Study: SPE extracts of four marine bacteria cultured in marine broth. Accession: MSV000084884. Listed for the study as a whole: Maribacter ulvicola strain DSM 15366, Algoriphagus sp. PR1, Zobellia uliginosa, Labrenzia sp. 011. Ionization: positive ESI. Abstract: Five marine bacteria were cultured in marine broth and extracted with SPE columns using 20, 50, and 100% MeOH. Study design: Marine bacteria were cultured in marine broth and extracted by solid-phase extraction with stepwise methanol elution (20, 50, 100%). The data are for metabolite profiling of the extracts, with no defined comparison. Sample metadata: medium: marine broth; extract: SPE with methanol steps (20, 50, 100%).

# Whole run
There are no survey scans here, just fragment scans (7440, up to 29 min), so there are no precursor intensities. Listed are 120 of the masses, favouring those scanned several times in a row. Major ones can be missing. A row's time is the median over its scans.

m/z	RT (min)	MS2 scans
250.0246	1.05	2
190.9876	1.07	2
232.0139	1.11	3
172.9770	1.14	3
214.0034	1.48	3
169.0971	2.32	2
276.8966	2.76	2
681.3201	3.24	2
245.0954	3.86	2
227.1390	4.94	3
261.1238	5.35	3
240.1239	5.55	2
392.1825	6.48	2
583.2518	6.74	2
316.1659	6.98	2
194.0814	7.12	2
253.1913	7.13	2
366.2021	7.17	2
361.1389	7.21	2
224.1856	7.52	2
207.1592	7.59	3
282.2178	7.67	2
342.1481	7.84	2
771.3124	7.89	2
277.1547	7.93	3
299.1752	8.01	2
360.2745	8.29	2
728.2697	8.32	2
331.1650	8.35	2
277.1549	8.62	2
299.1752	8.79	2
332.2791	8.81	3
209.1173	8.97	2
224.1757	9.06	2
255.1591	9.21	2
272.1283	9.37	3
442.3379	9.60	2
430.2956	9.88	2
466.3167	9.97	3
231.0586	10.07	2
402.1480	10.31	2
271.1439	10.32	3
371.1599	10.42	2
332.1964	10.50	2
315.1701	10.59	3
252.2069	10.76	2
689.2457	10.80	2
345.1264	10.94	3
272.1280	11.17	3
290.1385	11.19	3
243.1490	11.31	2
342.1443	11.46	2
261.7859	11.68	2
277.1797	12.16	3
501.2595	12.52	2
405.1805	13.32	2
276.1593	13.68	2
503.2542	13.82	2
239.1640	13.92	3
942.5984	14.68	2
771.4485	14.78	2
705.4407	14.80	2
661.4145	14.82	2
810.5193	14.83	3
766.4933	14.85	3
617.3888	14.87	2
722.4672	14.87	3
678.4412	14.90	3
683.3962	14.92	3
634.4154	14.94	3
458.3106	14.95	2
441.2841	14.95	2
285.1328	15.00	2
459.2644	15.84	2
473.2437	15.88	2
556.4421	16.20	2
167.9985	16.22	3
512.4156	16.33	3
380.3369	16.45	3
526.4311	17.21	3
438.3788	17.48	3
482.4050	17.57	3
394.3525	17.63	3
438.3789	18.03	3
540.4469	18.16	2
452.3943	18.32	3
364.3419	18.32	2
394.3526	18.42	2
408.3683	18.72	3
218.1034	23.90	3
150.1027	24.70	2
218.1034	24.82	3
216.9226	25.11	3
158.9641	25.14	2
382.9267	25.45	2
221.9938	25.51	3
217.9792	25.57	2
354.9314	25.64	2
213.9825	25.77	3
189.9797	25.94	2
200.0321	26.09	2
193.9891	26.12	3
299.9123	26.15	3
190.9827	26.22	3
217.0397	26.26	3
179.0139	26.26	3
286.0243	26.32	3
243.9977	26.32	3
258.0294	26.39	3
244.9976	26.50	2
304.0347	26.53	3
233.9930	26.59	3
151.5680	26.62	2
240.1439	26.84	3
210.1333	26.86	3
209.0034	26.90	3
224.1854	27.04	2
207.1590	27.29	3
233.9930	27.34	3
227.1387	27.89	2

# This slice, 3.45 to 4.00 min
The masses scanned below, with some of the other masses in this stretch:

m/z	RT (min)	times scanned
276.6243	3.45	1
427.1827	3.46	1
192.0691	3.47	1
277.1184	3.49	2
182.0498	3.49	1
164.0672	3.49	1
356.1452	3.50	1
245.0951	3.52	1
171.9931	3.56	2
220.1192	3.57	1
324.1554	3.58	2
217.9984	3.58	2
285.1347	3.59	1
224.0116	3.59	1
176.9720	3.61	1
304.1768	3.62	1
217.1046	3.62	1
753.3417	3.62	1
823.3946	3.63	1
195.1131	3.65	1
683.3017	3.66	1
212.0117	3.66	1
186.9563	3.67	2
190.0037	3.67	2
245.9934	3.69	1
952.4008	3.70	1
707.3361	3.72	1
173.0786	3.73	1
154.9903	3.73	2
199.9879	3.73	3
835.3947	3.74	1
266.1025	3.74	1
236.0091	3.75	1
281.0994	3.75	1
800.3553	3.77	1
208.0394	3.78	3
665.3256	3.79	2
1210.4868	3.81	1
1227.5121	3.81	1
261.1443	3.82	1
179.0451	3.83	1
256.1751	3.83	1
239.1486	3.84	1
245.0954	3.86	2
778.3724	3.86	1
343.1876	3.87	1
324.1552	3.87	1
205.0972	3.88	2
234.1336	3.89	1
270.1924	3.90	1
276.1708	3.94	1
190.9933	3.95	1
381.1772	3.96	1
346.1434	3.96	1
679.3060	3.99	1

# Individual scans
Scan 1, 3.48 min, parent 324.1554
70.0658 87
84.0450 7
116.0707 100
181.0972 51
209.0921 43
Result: Likely formula C15H21N3O5 ([M+H]+, ion C15H22N3O5+). Estimated probability 0.97.
Assigned peaks: 70.0658: C4H8N+; 84.0450: C4H6NO+; 116.0707: C5H10NO2+; 181.0972: C9H13N2O2+; 209.0921: C10H13N2O3+
Candidates, with the chance of each: 0.23 O=C1CCC(C(=O)N2CCCC2C(=O)N2CCCC2C(=O)O)N1 as [M+H]+ (in silico); 0.05 Glu-Pro-Pro, NC(CCC(=O)O)C(=O)N1CCCC1C(=O)N1CCCC1C(=O)O as [M+H-H2O]+; 0.72 other

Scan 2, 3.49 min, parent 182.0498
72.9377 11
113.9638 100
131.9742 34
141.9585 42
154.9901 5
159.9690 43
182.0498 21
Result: Likely iron adduct ion: FeC7H14N2+. Estimated probability 0.74.

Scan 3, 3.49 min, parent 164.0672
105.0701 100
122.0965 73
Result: Low-mass fragments fit 105.0701 C8H9+.

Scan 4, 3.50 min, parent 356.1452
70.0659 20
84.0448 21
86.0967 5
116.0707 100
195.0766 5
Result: Likely formula C15H21N3O7 ([M+H]+, ion C15H22N3O7+). Estimated probability 0.72.
Assigned peaks: 70.0659: C4H8N+; 84.0448: C4H6NO+; 86.0967: C5H12N+; 116.0707: C5H10NO2+; 195.0766: C9H11N2O3+
Candidates, with the chance of each: 0.18 Glu-Glu-Pro, NC(CCC(=O)O)C(=O)NC(CCC(=O)O)C(=O)N1CCCC1C(=O)O as [M+H-H2O]+; 0.13 O=C(O)CCC(NC(=O)C1CCC(=O)N1)C(=O)N1CCCC1C(=O)O as [M+H]+ (in silico); 0.69 other

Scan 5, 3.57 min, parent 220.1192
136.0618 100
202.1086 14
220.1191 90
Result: Zeatin, CC(=CCNc1nc[nH]c2ncnc1-2)CO; C10H13N5O, [M+H]+. No standard was run. Estimated probability 0.93. Likely class: Imidazopyrimidines.
Assigned peaks: 136.0618: C5H6N5+ protonated adenine; 202.1086: C10H12N5+ (loss of H2O); 220.1191: C10H14N5O+ (precursor)
Candidates for C10H13N5O [M+H]+, with the chance of each: 0.93 Zeatin, CC(=CCNc1nc[nH]c2ncnc1-2)CO; 0.07 other

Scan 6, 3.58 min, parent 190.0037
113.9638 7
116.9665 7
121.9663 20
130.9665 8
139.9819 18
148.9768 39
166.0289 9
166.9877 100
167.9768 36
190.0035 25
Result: Reads as inorganic or metal-containing ion. Estimated probability 0.80.

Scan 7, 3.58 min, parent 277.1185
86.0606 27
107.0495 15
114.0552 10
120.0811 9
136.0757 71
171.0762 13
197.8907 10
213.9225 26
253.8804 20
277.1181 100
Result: Tentatively cyclo(3-Hydroxy-Pro-Tyr), O=C1NC(Cc2ccc(O)cc2)C(=O)N2CC(O)CC12 or a related isomer (C14H16N2O4, [M+H]+). Estimated probability 0.59. Likely class: Carboxylic acids and derivatives.
Assigned peaks: 86.0606: C4H8NO+; 107.0495: C7H7O+; 114.0552: C5H8NO2+; 120.0811: C8H10N+; 136.0757: C8H10NO+; 171.0762: C7H11N2O3+; 277.1181: C14H17N2O4+ (precursor)

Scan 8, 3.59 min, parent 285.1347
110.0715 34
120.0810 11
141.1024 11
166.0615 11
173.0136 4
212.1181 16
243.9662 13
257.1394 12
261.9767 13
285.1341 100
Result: Tentative composition C15H17N4O2+. Estimated probability 0.53.
Assigned peaks: 110.0715: C5H8N3+; 120.0810: C8H10N+; 141.1024: C7H13N2O+; 166.0615: C7H8N3O2+; 212.1181: C13H14N3+ (loss of C2H3NO2); 257.1394: C14H17N4O+ (loss of CO); 285.1341: C15H17N4O2+ (precursor)
Candidates for C15H16N4O2 [M+H]+, with the chance of each: 0.36 CYCLO(-HIS-PHE), O=C1NC(Cc2cnc[nH]2)C(=O)NC1Cc1ccccc1; 0.64 other

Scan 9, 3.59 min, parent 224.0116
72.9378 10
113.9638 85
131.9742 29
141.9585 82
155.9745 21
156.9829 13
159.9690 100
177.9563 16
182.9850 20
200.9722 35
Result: Reads as inorganic or metal-containing ion. Estimated probability 0.80.

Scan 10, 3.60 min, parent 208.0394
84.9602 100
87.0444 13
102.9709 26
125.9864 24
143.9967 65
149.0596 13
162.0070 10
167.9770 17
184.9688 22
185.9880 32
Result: Reads as inorganic or metal-containing ion. This scan alone may not settle the call. Estimated probability 0.78.

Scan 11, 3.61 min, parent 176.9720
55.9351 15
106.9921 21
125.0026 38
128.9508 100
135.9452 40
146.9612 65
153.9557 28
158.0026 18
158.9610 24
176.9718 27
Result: Reads as inorganic or metal-containing ion. Estimated probability 0.80.

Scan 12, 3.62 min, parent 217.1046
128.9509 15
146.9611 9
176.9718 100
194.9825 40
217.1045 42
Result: Reads as inorganic or metal-containing ion. Estimated probability 0.80.

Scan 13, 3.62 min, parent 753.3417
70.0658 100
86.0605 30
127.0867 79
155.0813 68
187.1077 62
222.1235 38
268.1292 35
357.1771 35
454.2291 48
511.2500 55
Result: Low-mass fragments fit 127.0867 C6H11N2O+, 86.0605 C4H8NO+, 70.0658 C4H8N+. Commonly read as 70.0658 (proline immonium), though other structures fit.

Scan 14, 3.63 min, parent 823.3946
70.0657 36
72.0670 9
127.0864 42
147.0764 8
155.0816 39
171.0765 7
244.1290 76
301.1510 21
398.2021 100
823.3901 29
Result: Low-mass fragments fit 155.0816 C7H11N2O2+, 147.0764 C5H11N2O3+, 70.0657 C4H8N+. Commonly read as 70.0657 (proline immonium), though other structures fit.

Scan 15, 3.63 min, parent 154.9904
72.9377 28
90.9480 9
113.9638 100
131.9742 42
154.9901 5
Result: Reads as inorganic or metal-containing ion. Estimated probability 0.80.

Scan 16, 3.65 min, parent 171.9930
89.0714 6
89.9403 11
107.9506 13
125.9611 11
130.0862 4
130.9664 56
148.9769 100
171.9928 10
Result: Reads as inorganic or metal-containing ion. Estimated probability 0.80.

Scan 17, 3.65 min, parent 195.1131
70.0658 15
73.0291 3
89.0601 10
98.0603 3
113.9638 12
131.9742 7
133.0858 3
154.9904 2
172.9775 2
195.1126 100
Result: Likely formula C10H14N2O2 ([M+H]+, ion C10H15N2O2+). Estimated probability 0.73.
Assigned peaks: 70.0658: C4H8N+; 73.0291: C3H5O2+; 98.0603: C5H8NO+ (loss of C5H7NO); 195.1126: C10H15N2O2+ (precursor)
Candidates for C10H14N2O2 [M+H]+, with the chance of each: 0.26 O=C1C2CCCN2C(=O)C2CCCN12; 0.74 other

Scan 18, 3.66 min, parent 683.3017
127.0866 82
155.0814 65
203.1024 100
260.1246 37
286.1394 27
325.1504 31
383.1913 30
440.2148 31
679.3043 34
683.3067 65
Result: Low-mass fragments fit 127.0866 C6H11N2O+.

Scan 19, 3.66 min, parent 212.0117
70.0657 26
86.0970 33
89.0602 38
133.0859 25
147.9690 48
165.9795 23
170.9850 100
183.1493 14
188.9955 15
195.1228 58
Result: Reads as metal adduct ion. Estimated probability 0.66.

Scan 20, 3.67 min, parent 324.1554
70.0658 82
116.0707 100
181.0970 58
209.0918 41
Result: Likely formula C15H21N3O5 ([M+H]+, ion C15H22N3O5+). Estimated probability 0.97.
Assigned peaks: 70.0658: C4H8N+; 116.0707: C5H10NO2+; 181.0970: C9H13N2O2+; 209.0918: C10H13N2O3+
Candidates, with the chance of each: 0.23 O=C1CCC(C(=O)N2CCCC2C(=O)N2CCCC2C(=O)O)N1 as [M+H]+ (in silico); 0.05 Glu-Pro-Pro, NC(CCC(=O)O)C(=O)N1CCCC1C(=O)N1CCCC1C(=O)O as [M+H-H2O]+; 0.72 other

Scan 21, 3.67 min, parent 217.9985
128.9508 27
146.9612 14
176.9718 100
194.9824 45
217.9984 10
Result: Reads as inorganic or metal-containing ion. Estimated probability 0.80.

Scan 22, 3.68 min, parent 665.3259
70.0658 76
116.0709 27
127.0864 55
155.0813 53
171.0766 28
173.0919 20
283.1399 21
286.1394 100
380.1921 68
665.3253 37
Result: Low-mass fragments fit 173.0919 C7H13N2O3+, 116.0709 C5H10NO2+, 70.0658 C4H8N+. Commonly read as 70.0658 (proline immonium), though other structures fit.

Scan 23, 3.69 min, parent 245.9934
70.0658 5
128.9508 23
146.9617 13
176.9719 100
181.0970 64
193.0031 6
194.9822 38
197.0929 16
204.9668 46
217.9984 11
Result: Reads as inorganic or metal-containing ion. Estimated probability 0.80.

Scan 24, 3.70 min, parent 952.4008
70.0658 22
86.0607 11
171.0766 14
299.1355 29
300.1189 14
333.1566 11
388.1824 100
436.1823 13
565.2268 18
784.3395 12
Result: Low-mass fragments fit 86.0607 C4H8NO+, 70.0658 C4H8N+. Commonly read as 70.0658 (proline immonium), though other structures fit.

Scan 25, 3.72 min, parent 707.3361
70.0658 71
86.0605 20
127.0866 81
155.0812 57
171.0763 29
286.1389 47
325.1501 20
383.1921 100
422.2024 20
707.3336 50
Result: Likely formula C31H46N8O11 ([M+H]+, ion C31H47N8O11+). Estimated probability 0.90. Likely class: Polypeptides.
Assigned peaks: 70.0658: C4H8N+; 86.0605: C4H8NO+; 127.0866: C6H11N2O+; 155.0812: C7H11N2O2+; 171.0763: C7H11N2O3+; 286.1389: C12H20N3O5+; 707.3336: C31H47N8O11+ (precursor)
Candidates for C31H46N8O11 [M+H]+, with the chance of each: 0.11 NCC(=O)N1CCCC1C(=O)N1CC(O)CC1C(=O)NCC(=O)N1CCCC1C(=O)N1CC(O)CC1C(=O)NCC(=O)N1CCCC1C(=O)O (in silico); 0.89 other

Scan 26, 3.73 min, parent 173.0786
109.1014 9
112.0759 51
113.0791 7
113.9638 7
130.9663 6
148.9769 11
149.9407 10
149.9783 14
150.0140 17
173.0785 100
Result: Tentative composition C6H14NaO4+. Another ion of the same compound would help confirm this.

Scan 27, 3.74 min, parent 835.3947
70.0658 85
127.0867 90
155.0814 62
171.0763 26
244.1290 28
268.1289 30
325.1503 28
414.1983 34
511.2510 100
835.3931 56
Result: Likely formula C36H54N10O13 ([M+H]+, ion C36H55N10O13+). Estimated probability 0.83.
Assigned peaks: 70.0658: C4H8N+; 127.0867: C6H11N2O+; 155.0814: C7H11N2O2+; 171.0763: C7H11N2O3+; 244.1290: C10H18N3O4+; 268.1289: C12H18N3O4+; 835.3931: C36H55N10O13+ (precursor)
Candidates for C36H54N10O13 [M+H]+, with the chance of each: 0.18 CC(NC(=O)C1CCCN1C(=O)CNC(=O)C1CC(O)CN1C(=O)C1CCCN1C(=O)CNC(=O)C1CC(O)CN1C(=O)C1CCCN1C(=O)CN)C(=O)NCC(=O)O (in silico); 0.82 other

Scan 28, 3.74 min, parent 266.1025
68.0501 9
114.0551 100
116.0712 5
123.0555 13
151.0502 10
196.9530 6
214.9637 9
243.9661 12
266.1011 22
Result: Tentatively 5-formyl-2-methoxyphenyl morpholine-4-carboxylate, COc1ccc(C=O)cc1OC(=O)N1CCOCC1 or a related isomer (C13H15NO5, [M+H]+). Estimated probability 0.53.
Assigned peaks: 68.0501: C4H6N+; 114.0551: C5H8NO2+; 116.0712: C5H10NO2+; 266.1011: C13H16NO5+ (precursor)
Candidates for C13H15NO5 [M+H]+, with the chance of each: 0.38 5-formyl-2-methoxyphenyl morpholine-4-carboxylate, COc1ccc(C=O)cc1OC(=O)N1CCOCC1; 0.04 (4-methoxycarbonylphenyl) morpholine-4-carboxylate, COC(=O)c1ccc(OC(=O)N2CCOCC2)cc1; 0.03 4-formyl-2-methoxyphenyl morpholine-4-carboxylate, COc1cc(C=O)ccc1OC(=O)N1CCOCC1; 0.55 other

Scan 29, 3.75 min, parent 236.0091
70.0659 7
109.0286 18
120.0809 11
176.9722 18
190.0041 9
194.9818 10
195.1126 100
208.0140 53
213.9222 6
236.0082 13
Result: Precursor loses CO to 208.0140. Low-mass fragments fit 109.0286 C6H5O2+.

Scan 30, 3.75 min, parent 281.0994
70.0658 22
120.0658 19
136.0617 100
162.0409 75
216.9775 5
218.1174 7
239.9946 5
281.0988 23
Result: [M+H]+ of C10H12N6O4; best candidate, uncertain: 3-hydroxy-2-(7H-purin-6-ylcarbamoylamino)butanoic acid, CC(O)C(NC(=O)Nc1ncnc2nc[nH]c12)C(=O)O. Estimated probability 0.65.
Assigned peaks: 70.0658: C4H8N+; 120.0658: C4H10NO3+; 136.0617: C5H6N5+; 162.0409: C6H4N5O+; 281.0988: C10H13N6O4+ (precursor)
Candidates for C10H12N6O4 [M+H]+, with the chance of each: 0.65 3-hydroxy-2-(7H-purin-6-ylcarbamoylamino)butanoic acid, CC(O)C(NC(=O)Nc1ncnc2nc[nH]c12)C(=O)O; 0.35 other

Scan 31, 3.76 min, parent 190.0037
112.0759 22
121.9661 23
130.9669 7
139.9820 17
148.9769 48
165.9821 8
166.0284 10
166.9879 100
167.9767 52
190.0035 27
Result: Reads as inorganic or metal-containing ion. Estimated probability 0.80.

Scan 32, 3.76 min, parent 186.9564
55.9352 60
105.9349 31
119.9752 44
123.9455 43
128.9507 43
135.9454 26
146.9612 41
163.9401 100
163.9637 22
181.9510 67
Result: Reads as inorganic or metal-containing ion. Estimated probability 0.80.

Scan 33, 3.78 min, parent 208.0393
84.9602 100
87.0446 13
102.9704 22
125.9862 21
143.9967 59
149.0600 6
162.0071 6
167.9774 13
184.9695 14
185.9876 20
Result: Reads as inorganic or metal-containing ion. Estimated probability 0.80.

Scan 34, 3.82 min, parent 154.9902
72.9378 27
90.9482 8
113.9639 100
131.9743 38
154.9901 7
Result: Reads as inorganic or metal-containing ion. Estimated probability 0.80.

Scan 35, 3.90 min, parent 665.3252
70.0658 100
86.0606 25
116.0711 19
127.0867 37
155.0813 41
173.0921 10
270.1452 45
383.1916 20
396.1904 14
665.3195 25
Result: Low-mass fragments fit 173.0921 C7H13N2O3+, 127.0867 C6H11N2O+, 116.0711 C5H10NO2+, 86.0606 C4H8NO+, 70.0658 C4H8N+. Commonly read as 70.0658 (proline immonium), though other structures fit.

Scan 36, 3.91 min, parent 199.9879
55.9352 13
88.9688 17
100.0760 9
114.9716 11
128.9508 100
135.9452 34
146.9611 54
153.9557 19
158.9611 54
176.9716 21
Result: Reads as inorganic or metal-containing ion. Estimated probability 0.80.

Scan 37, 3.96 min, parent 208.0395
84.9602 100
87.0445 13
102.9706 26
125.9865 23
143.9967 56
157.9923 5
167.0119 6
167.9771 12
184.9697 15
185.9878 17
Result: Likely calcium adduct ion: CaC7H10N3O2+. Estimated probability 0.63.

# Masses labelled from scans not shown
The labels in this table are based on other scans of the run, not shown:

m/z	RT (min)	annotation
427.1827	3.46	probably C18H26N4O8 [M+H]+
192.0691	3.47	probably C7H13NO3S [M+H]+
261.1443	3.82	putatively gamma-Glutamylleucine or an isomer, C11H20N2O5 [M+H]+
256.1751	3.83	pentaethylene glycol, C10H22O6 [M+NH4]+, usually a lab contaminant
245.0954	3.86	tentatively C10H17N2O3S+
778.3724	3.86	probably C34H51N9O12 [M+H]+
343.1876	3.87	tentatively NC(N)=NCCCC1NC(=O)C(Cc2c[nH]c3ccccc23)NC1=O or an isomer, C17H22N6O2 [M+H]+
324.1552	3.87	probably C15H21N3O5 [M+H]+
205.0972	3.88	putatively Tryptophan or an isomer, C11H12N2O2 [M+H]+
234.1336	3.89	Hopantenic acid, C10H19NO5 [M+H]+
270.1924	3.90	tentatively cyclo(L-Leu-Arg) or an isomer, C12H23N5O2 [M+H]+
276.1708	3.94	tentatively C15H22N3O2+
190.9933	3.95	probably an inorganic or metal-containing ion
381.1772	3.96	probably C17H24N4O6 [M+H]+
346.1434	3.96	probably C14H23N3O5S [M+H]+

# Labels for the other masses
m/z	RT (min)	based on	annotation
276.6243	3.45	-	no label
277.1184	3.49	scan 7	tentatively cyclo(3-Hydroxy-Pro-Tyr) or an isomer, C14H16N2O4 [M+H]+
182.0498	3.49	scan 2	probably an iron adduct ion
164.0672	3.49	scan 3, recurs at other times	no label (perhaps background, or a peak's tail)
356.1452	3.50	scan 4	probably C15H21N3O7 [M+H]+
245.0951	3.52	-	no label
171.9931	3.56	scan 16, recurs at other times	probably an inorganic or metal-containing ion (perhaps background, or a peak's tail)
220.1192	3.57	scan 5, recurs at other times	Zeatin, C10H13N5O [M+H]+ (perhaps background, or a peak's tail)
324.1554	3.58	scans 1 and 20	probably C15H21N3O5 [M+H]+
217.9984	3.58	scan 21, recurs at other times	probably an inorganic or metal-containing ion (perhaps background, or a peak's tail)
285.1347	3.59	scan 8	tentatively C15H17N4O2+
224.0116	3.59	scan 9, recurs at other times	probably an inorganic or metal-containing ion (perhaps background, or a peak's tail)
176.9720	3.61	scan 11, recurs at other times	probably an inorganic or metal-containing ion (perhaps background, or a peak's tail)
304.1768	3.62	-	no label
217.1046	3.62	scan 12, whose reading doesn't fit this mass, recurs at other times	no label (perhaps background, or a peak's tail)
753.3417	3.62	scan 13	no label
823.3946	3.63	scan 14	no label
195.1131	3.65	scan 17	probably C10H14N2O2 [M+H]+
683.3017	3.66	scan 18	no label
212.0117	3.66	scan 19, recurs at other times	probably a metal adduct ion (perhaps background, or a peak's tail)
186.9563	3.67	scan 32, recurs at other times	probably an inorganic or metal-containing ion (perhaps background, or a peak's tail)
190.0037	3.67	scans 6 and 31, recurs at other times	probably an inorganic or metal-containing ion (perhaps background, or a peak's tail)
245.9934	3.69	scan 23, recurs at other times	probably an inorganic or metal-containing ion (perhaps background, or a peak's tail)
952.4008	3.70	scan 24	no label
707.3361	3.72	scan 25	probably C31H46N8O11 [M+H]+
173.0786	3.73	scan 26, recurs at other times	tentatively C6H14NaO4+ (perhaps background, or a peak's tail)
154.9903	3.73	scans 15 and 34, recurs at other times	probably an inorganic or metal-containing ion (perhaps background, or a peak's tail)
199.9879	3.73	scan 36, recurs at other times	probably an inorganic or metal-containing ion (perhaps background, or a peak's tail)
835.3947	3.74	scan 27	probably C36H54N10O13 [M+H]+
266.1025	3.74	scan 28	tentatively 5-formyl-2-methoxyphenyl morpholine-4-carboxylate or an isomer, C13H15NO5 [M+H]+
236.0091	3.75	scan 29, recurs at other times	no label (perhaps background, or a peak's tail)
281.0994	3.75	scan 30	tentatively 3-hydroxy-2-(7H-purin-6-ylcarbamoylamino)butanoic acid, C10H12N6O4 [M+H]+
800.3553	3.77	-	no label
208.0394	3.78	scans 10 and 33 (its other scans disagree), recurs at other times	probably an inorganic or metal-containing ion (perhaps background, or a peak's tail)
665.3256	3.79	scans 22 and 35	no label
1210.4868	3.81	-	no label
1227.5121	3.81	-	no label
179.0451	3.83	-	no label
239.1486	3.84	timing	probably [M+H]+ of the molecule that gives 256.1751 (pentaethylene glycol), usually a lab contaminant
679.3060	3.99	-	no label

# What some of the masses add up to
- At 3.83 min, 2 masses probably come from one molecule, pentaethylene glycol (C10H22O6), usually a lab contaminant: 256.1751 [M+NH4]+ and 239.1486 [M+H]+.